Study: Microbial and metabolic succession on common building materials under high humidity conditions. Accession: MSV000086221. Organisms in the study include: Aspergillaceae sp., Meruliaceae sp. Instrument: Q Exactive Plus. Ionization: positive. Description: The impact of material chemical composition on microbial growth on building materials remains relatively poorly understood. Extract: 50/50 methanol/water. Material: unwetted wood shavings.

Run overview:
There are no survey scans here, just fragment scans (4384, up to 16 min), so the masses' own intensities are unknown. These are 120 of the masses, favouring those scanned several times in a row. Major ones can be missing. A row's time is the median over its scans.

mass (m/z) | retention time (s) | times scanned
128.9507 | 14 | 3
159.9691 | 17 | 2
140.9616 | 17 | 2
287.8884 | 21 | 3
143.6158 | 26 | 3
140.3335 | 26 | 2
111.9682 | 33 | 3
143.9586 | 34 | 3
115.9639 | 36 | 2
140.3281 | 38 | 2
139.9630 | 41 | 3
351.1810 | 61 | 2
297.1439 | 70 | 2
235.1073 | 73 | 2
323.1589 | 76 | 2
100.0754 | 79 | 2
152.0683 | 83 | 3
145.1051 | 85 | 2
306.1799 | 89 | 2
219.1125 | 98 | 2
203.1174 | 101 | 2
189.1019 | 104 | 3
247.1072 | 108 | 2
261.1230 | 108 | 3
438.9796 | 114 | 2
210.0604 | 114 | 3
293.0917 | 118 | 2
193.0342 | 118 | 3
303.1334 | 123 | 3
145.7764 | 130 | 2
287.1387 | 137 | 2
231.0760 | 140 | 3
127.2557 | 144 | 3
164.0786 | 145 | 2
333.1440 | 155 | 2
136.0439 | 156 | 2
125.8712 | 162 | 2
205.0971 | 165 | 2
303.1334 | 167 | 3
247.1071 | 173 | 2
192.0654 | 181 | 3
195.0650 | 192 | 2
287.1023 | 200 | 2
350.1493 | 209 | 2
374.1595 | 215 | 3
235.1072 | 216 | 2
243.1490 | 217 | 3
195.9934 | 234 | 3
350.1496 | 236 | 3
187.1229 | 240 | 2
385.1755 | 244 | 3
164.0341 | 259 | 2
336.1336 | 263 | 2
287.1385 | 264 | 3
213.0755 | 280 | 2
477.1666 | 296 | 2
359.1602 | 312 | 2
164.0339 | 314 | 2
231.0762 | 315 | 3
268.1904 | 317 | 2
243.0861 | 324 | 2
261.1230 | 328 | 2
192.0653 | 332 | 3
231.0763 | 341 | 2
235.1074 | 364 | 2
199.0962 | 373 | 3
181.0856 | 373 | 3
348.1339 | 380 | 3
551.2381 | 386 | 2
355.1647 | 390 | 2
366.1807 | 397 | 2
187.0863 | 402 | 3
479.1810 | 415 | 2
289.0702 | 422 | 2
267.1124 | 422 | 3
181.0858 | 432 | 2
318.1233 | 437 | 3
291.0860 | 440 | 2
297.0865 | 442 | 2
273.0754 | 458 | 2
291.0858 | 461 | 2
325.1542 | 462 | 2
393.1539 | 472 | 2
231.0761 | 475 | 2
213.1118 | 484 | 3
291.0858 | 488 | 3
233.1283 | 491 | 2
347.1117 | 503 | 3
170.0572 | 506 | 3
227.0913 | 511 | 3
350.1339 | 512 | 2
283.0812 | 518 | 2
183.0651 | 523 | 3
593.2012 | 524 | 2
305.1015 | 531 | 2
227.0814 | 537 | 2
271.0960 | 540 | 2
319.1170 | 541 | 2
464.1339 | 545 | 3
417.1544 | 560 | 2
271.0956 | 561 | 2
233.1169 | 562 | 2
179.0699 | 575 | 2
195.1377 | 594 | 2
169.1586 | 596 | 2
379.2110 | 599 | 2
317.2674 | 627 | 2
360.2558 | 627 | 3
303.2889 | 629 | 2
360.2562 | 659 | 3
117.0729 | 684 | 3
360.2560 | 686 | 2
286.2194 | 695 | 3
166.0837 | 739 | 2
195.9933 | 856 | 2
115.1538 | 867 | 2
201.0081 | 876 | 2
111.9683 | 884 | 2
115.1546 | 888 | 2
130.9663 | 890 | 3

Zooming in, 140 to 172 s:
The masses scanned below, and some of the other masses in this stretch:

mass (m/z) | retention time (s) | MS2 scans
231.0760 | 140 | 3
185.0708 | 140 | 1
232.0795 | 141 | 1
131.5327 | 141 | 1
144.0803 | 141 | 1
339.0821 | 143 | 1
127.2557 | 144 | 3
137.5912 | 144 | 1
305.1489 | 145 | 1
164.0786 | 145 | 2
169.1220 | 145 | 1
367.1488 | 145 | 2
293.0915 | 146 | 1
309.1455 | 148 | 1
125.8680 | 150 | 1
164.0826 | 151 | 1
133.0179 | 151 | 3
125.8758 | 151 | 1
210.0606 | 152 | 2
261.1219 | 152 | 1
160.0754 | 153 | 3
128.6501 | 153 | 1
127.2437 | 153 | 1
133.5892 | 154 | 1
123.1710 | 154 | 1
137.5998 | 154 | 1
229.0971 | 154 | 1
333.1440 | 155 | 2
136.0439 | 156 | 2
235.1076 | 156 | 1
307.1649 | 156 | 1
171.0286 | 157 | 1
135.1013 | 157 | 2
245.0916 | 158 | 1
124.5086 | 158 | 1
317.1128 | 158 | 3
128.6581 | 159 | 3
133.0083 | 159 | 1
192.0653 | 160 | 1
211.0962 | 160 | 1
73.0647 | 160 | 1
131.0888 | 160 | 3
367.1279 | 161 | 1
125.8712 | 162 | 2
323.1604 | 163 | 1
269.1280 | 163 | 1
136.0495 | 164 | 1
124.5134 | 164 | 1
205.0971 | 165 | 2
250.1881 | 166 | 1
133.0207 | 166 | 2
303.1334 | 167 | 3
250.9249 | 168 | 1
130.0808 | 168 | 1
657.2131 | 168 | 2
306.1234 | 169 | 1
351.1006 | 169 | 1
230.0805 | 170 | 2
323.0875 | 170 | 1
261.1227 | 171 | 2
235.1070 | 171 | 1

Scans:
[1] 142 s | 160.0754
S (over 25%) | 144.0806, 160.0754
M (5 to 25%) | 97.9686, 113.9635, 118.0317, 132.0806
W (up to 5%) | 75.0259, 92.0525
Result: Ion formula probably C10H10NO+.

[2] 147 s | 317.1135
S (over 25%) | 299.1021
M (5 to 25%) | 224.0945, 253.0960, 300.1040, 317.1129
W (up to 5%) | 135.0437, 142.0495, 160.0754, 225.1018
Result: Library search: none. Tentative formulas, best first: C16H17N2O5+ 0.68. The first would be C16H16N2O5 as [M+H]+. If C16H17N2O5+: fragments: 299.1021 C16H15N2O4+, 253.0960 C15H13N2O2+, 142.0495 C6H8NO3+. Precursor loses H2O to 299.1021.

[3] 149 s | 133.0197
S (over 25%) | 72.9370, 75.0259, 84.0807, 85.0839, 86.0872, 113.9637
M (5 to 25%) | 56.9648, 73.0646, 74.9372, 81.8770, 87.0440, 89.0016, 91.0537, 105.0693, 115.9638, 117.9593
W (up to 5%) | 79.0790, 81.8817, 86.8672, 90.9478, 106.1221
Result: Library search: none. Formula: undetermined. By mass alone: 87.0440 C4H7O2+.

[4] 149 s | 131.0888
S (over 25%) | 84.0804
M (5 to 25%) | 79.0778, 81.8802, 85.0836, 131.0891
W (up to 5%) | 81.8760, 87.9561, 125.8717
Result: Ion C6H12NO2+, likely [M+H]+ of C6H11NO2; structure open. What was isolated is the M+1 isotope of that ion.

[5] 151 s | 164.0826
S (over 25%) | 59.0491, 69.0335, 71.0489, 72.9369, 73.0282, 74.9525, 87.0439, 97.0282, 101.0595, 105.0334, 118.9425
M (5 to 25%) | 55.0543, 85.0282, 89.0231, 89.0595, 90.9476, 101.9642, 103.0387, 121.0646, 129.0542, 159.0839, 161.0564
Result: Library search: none. Formula: undetermined. By mass alone: 121.0646 C8H9O+, 97.0282 C5H5O2+, 87.0439 C4H7O2+, 85.0282 C4H5O2+, 69.0335 C4H5O+, 59.0491 C3H7O+, 55.0543 C4H7+.

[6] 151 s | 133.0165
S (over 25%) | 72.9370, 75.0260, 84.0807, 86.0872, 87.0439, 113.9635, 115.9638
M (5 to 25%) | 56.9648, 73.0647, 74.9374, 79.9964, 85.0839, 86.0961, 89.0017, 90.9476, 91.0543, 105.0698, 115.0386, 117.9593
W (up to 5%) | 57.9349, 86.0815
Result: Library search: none. Formula: undetermined.

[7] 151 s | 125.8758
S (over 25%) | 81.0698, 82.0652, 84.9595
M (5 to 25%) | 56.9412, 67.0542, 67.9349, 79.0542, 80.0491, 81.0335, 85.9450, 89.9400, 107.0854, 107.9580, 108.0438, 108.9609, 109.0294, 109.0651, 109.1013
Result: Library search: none. Formula: undetermined.

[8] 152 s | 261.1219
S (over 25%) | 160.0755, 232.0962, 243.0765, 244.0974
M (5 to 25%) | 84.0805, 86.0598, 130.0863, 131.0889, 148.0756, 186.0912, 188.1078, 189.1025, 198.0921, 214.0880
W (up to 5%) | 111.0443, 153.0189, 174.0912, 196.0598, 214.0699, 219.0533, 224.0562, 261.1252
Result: Ion C14H17N2O3+, likely [M+H]+ of C14H16N2O3; structure open.
Chance of each structure for C14H16N2O3 [M+H]+:
- O=C(O)CCC1NCCc2c1[nH]c1ccc(O)cc21 (in silico): 15%
- COC(=O)C1(C)NCCc2c1[nH]c1ccc(O)cc21: 5%
- other: 80%
Fragment ions:
- 261.1252 C14H17N2O3+ precursor
- 244.0974 C14H14NO3+
- 232.0962 C13H14NO3+
- 189.1025 C11H13N2O+
- 186.0912 C12H12NO+
- 174.0912 C11H12NO+
- 160.0755 C10H10NO+
- 148.0756 C9H10NO+
- 130.0863 C6H12NO2+
- 86.0598 C4H8NO+
- 84.0805 C5H10N+

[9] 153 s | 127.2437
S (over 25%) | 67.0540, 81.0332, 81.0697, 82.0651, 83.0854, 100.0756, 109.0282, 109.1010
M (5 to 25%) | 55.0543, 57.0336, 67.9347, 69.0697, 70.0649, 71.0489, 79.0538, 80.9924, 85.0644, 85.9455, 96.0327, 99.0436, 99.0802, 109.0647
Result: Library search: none. Formula: undetermined.

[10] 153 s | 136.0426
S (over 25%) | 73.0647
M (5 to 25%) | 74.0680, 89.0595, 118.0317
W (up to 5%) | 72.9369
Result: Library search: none. Tentative formulas, best first: C4H10NO2S+ 0.93. The first would be C4H9NO2S as [M+H]+. If C4H10NO2S+: fragment formulas: 118.0317 C4H8NOS+, 89.0595 C4H9O2+, 73.0647 C4H9O+.

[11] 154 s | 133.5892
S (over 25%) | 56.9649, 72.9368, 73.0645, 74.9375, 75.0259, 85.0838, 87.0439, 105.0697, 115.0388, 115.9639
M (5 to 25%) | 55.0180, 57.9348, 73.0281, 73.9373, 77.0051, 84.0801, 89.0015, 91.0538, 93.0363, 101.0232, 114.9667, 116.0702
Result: Reads as inorganic or metal-containing ion. This scan alone may not settle the call.

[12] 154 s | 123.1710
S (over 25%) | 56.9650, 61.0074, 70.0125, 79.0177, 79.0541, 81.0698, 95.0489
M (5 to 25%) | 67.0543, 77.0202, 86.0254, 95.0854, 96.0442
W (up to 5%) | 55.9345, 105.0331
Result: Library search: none. Formula: undetermined.

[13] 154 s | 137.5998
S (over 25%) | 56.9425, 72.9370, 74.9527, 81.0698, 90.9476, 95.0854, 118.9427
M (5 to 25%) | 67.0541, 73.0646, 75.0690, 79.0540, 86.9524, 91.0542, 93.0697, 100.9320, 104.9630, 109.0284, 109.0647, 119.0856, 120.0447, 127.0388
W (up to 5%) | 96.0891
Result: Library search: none. Formula: undetermined.

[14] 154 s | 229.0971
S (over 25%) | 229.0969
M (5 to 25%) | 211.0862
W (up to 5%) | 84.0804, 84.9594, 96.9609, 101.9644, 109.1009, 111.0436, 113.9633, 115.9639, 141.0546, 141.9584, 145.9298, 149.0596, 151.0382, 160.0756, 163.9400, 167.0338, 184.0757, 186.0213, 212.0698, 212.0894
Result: Ion C13H13N2O2+, likely [M+H]+ of C13H12N2O2; structure open.
Fragment ions:
- 229.0969 C13H13N2O2+ precursor
- 212.0698 C13H10NO2+
- 211.0862 C13H11N2O+
- 184.0757 C12H10NO+
- 160.0756 C10H10NO+
- 149.0596 C9H9O2+
- 111.0436 C6H7O2+

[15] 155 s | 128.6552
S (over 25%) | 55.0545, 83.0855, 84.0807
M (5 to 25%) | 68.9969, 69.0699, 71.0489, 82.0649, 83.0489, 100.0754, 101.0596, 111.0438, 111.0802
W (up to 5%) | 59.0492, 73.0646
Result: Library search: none. Formula: undetermined.

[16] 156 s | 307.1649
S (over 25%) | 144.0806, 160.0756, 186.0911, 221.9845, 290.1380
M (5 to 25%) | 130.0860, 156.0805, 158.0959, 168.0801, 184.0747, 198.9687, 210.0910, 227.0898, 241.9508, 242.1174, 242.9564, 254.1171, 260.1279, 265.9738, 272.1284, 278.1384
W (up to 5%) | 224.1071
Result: Ion formula probably C16H23N2O4+.
Fragment ions:
- 290.1380 C16H20NO4+
- 278.1384 C15H20NO4+
- 272.1284 C16H18NO3+
- 260.1279 C15H18NO3+
- 254.1171 C16H16NO2+
- 242.1174 C15H16NO2+
- 224.1071 C15H14NO+
- 210.0910 C14H12NO+
- 186.0911 C12H12NO+
- 168.0801 C12H10N+
- 160.0756 C10H10NO+
- 158.0959 C11H12N+
- 156.0805 C11H10N+
- 144.0806 C10H10N+
- 130.0860 C6H12NO2+

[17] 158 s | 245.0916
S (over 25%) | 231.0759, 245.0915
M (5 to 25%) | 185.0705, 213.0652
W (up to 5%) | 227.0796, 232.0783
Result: Ion C13H13N2O3+, likely [M+H]+ of C13H12N2O3; structure open.
Fragment ions:
- 245.0915 C13H13N2O3+ precursor
- 231.0759 C12H11N2O3+
- 213.0652 C12H9N2O2+
- 185.0705 C11H9N2O+

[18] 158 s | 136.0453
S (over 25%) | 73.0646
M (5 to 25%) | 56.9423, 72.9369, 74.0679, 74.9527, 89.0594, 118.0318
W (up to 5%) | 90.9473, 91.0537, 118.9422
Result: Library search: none. Formula: undetermined.

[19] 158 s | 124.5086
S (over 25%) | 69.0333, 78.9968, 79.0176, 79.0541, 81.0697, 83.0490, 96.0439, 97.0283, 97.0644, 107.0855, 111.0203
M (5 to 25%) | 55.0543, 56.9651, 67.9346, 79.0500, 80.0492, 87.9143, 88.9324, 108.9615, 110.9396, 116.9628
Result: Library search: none. Formula: undetermined.

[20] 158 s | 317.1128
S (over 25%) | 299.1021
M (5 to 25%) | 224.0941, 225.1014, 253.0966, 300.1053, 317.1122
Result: Ion formula probably C16H17N2O5+. This ion alone may not settle the call.
Fragment ions:
- 317.1122 C16H17N2O5+ precursor
- 299.1021 C16H15N2O4+
- 253.0966 C15H13N2O2+
- 225.1014 C14H13N2O+
- 224.0941 C14H12N2O+•

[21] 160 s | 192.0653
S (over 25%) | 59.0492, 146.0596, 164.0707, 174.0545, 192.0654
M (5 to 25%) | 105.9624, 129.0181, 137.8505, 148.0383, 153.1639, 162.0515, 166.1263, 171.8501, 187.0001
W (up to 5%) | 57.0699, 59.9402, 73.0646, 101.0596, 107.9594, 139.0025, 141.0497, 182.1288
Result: Ion C10H10NO3+, likely [M+H]+ of C10H9NO3; structure open.
Chance of each structure for C10H9NO3 [M+H]+:
- (2-oxo-2,3-dihydro-1H-indol-3-yl)acetic acid, O=C(O)CC1C(O)=Nc2ccccc21: 24%
- 7-hydroxy-2,6-dimethylisoindole-4,5-dione, CC1=C(O)c2cn(C)cc2C(=O)C1=O: 8%
- 5,6-dihydroxy-3-methyl-1H-quinolin-4-one, Cc1c[nH]c2ccc(O)c(O)c2c1=O: 3%
- other: 65%
Fragment ions:
- 192.0654 C10H10NO3+ precursor
- 174.0545 C10H8NO2+
- 164.0707 C9H10NO2+
- 148.0383 C8H6NO2+
- 146.0596 C9H8NO+

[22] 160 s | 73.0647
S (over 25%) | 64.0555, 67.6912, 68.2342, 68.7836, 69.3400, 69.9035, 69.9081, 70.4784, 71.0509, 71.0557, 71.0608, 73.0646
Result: Ion formula probably C4H9O+. Possibly formed in the source.

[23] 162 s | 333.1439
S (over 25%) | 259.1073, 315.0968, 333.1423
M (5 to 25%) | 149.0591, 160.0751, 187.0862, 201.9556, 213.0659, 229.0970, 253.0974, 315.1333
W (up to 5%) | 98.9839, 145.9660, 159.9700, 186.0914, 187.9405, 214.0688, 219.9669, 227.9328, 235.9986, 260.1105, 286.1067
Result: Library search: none. Formula: undetermined. Precursor loses H2O to 315.1333, C6H10O4 to 187.0862.

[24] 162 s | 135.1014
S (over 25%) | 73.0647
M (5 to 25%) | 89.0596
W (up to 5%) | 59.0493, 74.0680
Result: Ion formula C6H15O3+; adduct and structure open. Class: Organooxygen compounds.
Fragment ions:
- 89.0596 C4H9O2+
- 73.0647 C4H9O+

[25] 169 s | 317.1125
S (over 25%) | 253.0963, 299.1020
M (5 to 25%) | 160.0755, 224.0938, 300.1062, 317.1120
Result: Level 4: C16H16N2O5 | [M+H]+.
Fragment ions:
- 317.1120 C16H17N2O5+ precursor
- 299.1020 C16H15N2O4+
- 253.0963 C15H13N2O2+
- 224.0938 C14H12N2O+•
- 160.0755 C10H10NO+

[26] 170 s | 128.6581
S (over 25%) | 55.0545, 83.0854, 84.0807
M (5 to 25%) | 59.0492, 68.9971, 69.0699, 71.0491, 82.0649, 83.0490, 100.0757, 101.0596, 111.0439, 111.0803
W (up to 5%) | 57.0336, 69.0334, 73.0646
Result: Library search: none. Formula: undetermined.

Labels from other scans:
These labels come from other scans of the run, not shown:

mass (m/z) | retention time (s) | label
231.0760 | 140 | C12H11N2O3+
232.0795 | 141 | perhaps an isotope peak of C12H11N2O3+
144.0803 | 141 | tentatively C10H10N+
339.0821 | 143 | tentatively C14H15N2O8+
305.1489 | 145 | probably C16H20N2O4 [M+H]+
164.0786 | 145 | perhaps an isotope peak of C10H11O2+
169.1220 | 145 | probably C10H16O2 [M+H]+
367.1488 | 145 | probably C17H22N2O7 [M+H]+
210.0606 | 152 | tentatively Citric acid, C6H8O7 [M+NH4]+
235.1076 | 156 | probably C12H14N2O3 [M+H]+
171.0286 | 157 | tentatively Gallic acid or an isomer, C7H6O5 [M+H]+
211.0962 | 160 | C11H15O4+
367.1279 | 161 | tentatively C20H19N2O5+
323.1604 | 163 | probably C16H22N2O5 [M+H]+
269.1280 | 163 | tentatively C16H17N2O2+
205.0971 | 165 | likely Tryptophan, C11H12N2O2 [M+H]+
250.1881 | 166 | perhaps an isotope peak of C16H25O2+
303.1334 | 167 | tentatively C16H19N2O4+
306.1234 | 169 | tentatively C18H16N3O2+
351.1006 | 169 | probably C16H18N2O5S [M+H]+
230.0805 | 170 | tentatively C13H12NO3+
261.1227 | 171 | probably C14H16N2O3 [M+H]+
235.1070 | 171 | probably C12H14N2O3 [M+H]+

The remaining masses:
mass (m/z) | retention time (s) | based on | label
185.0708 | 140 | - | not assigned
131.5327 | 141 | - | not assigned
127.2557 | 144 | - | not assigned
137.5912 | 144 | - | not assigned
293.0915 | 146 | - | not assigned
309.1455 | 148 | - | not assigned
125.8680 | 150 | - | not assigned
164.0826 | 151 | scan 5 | not assigned
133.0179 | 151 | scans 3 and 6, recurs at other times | not assigned (perhaps background, or a peak's tail)
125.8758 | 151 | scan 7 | not assigned
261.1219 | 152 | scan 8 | probably C14H16N2O3 [M+H]+
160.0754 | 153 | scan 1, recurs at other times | tentatively C10H10NO+ (perhaps background, or a peak's tail)
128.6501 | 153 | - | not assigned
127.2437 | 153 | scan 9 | not assigned
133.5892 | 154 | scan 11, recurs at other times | probably an inorganic or metal-containing ion (perhaps background, or a peak's tail)
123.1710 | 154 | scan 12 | not assigned
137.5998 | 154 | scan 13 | not assigned
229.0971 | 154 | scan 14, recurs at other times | probably C13H12N2O2 [M+H]+ (perhaps background, or a peak's tail)
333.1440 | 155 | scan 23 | not assigned
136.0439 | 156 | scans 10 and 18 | not assigned
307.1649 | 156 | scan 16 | tentatively C16H23N2O4+
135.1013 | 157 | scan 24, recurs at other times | C6H15O3+ (perhaps background, or a peak's tail)
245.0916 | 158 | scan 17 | probably C13H12N2O3 [M+H]+
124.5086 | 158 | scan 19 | not assigned
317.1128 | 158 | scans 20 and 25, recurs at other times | probably C16H16N2O5 [M+H]+ (perhaps background, or a peak's tail)
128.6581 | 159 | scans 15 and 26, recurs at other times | not assigned (perhaps background, or a peak's tail)
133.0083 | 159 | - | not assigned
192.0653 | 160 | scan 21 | probably C10H9NO3 [M+H]+
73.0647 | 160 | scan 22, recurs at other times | tentatively C4H9O+ (perhaps background, or a peak's tail)
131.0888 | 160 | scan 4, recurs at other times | perhaps an isotope peak of C6H12NO2+ (perhaps background, or a peak's tail)
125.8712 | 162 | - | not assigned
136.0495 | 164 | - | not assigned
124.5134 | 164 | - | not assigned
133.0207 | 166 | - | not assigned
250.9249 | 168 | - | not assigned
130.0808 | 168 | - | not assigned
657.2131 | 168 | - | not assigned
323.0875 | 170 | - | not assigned